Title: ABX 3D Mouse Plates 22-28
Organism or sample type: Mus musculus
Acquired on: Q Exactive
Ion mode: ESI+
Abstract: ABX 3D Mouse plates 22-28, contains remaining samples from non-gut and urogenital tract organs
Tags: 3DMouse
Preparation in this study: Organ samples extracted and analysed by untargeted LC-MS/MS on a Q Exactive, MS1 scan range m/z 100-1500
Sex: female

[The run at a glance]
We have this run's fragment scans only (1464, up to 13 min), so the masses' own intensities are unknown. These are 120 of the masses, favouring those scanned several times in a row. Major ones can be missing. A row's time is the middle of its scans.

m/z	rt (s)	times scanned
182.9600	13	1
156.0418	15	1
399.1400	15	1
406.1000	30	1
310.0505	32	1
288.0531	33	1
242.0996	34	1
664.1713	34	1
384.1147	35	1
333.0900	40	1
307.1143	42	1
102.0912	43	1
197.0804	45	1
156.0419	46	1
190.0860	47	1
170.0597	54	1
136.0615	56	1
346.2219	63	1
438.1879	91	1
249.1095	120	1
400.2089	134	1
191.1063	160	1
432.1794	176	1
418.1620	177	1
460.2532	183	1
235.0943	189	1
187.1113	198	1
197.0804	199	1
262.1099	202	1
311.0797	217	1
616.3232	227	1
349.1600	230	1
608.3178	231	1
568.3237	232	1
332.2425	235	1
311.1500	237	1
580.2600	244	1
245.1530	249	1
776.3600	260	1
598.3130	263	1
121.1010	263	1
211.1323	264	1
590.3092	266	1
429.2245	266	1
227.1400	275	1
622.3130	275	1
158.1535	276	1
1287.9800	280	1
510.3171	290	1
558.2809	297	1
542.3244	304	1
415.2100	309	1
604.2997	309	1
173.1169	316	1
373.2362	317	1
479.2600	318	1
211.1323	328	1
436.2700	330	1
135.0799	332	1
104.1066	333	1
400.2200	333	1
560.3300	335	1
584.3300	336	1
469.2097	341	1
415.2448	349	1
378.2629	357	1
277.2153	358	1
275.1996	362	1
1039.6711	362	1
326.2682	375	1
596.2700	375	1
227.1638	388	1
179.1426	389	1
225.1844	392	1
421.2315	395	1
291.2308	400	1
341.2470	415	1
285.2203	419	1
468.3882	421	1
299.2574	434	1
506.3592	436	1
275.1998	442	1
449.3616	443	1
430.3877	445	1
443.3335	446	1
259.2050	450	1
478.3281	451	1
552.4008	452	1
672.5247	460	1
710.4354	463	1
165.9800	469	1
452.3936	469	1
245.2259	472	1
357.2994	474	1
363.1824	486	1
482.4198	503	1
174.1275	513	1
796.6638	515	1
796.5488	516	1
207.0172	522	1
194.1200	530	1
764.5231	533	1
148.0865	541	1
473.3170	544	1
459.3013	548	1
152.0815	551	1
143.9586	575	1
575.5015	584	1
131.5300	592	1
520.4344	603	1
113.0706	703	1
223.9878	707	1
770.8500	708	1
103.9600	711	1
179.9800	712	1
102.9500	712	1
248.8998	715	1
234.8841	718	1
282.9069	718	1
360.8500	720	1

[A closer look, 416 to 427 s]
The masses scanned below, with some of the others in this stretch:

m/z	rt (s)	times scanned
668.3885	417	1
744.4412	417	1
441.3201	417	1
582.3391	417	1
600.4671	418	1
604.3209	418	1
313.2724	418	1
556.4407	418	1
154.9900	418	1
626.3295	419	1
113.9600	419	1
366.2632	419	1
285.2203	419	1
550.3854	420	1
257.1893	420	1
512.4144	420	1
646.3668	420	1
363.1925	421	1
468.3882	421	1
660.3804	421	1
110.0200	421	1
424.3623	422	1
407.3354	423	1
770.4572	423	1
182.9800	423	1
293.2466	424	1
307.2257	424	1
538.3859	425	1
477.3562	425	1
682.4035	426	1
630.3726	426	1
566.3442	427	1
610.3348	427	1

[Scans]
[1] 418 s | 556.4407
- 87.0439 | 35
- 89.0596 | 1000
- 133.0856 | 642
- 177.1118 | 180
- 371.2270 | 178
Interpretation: Assigned ions: 177.1118 C8H17O4+, 133.0856 C6H13O3+, 89.0596 C4H9O2+. [M+NH4]+ of C28H58O9; probably Octaethylene glycol monododecyl ether, CCCCCCCCCCCCOCCOCCOCCOCCOCCOCCOCCOCCO or a near isomer. Class: Organooxygen compounds.

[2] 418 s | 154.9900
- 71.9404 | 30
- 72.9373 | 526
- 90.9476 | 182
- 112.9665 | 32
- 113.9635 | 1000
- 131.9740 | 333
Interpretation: Likely inorganic or metal-containing ion.

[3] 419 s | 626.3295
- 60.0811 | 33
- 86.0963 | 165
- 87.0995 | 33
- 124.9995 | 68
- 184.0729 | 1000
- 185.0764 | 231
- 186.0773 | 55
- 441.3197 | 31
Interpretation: A weak lead: PS 22:1;O2, C28H52NO12P, [M+H]+. This scan alone may not settle the call.

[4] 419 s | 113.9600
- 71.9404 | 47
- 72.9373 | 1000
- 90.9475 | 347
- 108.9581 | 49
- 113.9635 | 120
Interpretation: Likely inorganic or metal-containing ion.

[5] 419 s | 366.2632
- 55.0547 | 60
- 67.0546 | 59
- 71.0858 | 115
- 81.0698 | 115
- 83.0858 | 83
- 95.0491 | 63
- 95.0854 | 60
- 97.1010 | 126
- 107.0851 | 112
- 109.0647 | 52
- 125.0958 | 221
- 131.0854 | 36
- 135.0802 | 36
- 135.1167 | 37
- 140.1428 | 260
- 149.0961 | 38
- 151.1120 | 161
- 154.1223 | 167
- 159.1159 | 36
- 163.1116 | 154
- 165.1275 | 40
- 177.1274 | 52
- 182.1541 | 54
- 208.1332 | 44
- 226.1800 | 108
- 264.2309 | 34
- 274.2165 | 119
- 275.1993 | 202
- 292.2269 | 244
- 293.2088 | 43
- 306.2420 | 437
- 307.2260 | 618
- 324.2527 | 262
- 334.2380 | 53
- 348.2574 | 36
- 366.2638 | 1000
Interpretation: Peaks explained: 324.2527 C19H34NO3+, 307.2260 C19H31O3+, 306.2420 C19H32NO2+. The ion is C21H36NO4+.

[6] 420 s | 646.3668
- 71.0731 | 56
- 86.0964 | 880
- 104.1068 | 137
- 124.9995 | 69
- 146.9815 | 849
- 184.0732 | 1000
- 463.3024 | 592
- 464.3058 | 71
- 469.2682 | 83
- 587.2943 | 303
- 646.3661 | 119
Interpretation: Precursor loses C3H9N to 587.2943. Peaks explained: 146.9815 C2H5NaO4P+, 86.0964 C5H12N+. Best ion formula, uncertain: C30H58NNaO10P+.

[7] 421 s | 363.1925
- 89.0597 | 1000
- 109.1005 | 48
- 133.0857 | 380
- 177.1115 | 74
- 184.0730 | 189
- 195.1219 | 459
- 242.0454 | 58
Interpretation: Best ion formula, uncertain: C19H32KO4+. Another ion of the same compound would help confirm this.

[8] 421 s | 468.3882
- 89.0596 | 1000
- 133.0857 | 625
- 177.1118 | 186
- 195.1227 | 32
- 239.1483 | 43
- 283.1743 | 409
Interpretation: Assigned ions: 283.1743 C12H27O7+, 239.1483 C10H23O6+. C24H54NO7+; most likely C24H50O7 as [M+NH4]+. No structure assigned. Class: Organooxygen compounds.
Chance of each structure for C24H50O7 [M+NH4]+: Hexaethylene glycol monododecyl ether, CCCCCCCCCCCCOCCOCCOCCOCCOCCOCCO, p=0.38; CCCCCCCCCCC(C)OCCOCCOCCOCCOCCOCCO (in silico), p=0.05; none of these, p=0.57

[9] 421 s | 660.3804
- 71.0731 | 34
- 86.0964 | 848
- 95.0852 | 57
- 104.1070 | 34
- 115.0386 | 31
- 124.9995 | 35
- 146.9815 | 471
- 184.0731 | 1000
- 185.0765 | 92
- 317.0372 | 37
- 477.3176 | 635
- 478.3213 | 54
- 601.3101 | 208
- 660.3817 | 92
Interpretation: Assigned ions: 477.3176 C26H46NaO6+, 146.9815 C2H5NaO4P+, 86.0964 C5H12N+. Best ion formula, uncertain: C31H60NNaO10P+.

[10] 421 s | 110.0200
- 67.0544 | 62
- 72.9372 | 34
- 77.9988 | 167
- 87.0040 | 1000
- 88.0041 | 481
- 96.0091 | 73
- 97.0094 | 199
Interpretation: Likely inorganic or metal-containing ion. This scan alone may not settle the call.

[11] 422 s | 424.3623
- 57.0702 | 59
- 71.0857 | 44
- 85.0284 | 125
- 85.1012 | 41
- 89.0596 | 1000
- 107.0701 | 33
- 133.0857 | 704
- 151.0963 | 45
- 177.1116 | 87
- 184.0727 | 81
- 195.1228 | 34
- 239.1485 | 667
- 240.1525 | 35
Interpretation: Peaks explained: 239.1485 C10H23O6+, 85.0284 C4H5O2+. [M+NH4]+ of C22H46O6; probably Laureth-5, CCCCCCCCCCCCOCCOCCOCCOCCOCCO or a near isomer. Class: Organooxygen compounds.
Chance of each structure for C22H46O6 [M+NH4]+: Laureth-5, CCCCCCCCCCCCOCCOCCOCCOCCOCCO, p=0.49; CCCCCCCCCCC(C)OCCOCCOCCOCCOCCO, p=0.17; CCCCCCCCCC(CC)OCCOCCOCCOCCOCCO, p=0.09; CCCCCCCC(CCCC)OCCOCCOCCOCCOCCO, p=0.04; none of these, p=0.21

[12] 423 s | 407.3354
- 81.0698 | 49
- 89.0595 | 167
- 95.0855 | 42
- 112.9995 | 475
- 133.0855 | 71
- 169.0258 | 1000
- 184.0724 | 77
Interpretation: Assigned product ions: 95.0855 C7H11+, 81.0698 C6H9+. [M+H]+ of C22H46O6; a weak lead is Laureth-5, CCCCCCCCCCCCOCCOCCOCCOCCOCCO or something close to it. Much of the strong signal is not assigned to this ion.

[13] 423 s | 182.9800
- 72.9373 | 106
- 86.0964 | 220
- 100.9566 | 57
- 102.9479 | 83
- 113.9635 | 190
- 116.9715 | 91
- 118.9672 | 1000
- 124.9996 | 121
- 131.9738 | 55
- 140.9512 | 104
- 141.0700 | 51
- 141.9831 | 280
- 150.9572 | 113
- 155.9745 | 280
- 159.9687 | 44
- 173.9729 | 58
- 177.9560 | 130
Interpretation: Likely inorganic or metal-containing ion.

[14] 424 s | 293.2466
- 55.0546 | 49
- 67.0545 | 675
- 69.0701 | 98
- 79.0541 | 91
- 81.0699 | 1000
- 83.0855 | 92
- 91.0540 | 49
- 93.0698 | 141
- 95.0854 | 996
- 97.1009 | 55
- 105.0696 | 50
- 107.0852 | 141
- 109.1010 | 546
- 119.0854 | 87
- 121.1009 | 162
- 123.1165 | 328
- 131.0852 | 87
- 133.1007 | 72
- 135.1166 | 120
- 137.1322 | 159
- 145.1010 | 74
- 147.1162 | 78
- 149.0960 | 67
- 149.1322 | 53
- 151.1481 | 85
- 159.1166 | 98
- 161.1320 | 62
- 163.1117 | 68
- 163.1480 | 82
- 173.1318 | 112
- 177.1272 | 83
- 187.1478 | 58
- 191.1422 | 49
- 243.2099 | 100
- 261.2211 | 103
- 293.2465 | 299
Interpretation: Precursor loses CH4O to 261.2211. Fragments: 95.0854 C7H11+, 81.0699 C6H9+. A weak lead: FA 18:3 methyl ester, C19H32O2, [M+H]+.

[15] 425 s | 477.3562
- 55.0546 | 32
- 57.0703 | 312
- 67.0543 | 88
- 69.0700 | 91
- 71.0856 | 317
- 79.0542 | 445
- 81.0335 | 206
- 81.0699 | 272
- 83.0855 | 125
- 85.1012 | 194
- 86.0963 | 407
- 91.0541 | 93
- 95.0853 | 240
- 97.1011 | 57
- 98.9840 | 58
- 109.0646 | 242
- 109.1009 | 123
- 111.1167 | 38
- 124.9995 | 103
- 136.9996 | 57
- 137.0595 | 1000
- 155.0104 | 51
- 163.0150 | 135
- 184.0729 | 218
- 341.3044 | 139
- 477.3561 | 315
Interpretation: Small ions: 86.0963 C5H12N+, 81.0699 C6H9+, 79.0542 C6H7+, 71.0856 C5H11+, 57.0703 C4H9+. No formula scored well. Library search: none.

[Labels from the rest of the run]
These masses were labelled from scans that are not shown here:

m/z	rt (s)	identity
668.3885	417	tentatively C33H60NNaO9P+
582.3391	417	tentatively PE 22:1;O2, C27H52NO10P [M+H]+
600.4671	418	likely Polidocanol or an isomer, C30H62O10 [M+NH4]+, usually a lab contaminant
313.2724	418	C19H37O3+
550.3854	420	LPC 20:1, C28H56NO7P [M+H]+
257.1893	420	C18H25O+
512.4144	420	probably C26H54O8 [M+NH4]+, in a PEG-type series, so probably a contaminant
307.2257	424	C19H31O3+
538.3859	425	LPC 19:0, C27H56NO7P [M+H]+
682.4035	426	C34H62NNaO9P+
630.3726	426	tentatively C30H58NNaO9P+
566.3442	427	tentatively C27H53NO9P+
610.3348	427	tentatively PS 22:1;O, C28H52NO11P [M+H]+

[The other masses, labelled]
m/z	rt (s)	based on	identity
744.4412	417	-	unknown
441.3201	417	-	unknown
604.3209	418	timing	probably [M+Na]+ of the molecule that gives 582.3391 (tentatively PE 22:1;O2)
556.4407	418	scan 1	likely Octaethylene glycol monododecyl ether or an isomer, C28H58O9 [M+NH4]+, usually a lab contaminant
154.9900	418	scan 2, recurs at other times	probably an inorganic or metal-containing ion (perhaps background, or a peak's tail)
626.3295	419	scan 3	tentatively PS 22:1;O2, C28H52NO12P [M+H]+
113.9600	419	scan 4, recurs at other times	probably an inorganic or metal-containing ion (perhaps background, or a peak's tail)
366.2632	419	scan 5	C21H36NO4+
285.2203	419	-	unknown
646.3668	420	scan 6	tentatively C30H58NNaO10P+
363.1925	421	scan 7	tentatively C19H32KO4+
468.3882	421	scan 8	probably C24H50O7 [M+NH4]+, in a PEG-type series, so probably a contaminant
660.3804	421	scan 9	tentatively C31H60NNaO10P+
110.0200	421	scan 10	probably an inorganic or metal-containing ion
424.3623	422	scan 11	likely Laureth-5 or an isomer, C22H46O6 [M+NH4]+, usually a lab contaminant
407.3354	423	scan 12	tentatively Laureth-5 or an isomer, C22H46O6 [M+H]+ (the spectrum may be mixed), usually a lab contaminant
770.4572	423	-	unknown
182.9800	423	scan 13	probably an inorganic or metal-containing ion
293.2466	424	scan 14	tentatively FA 18:3 methyl ester, C19H32O2 [M+H]+
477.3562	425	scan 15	unknown

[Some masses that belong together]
- At 417 s, 2 masses probably come from one molecule, tentatively PE 22:1;O2 (C27H52NO10P): 582.3391 [M+H]+ and 604.3209 [M+Na]+.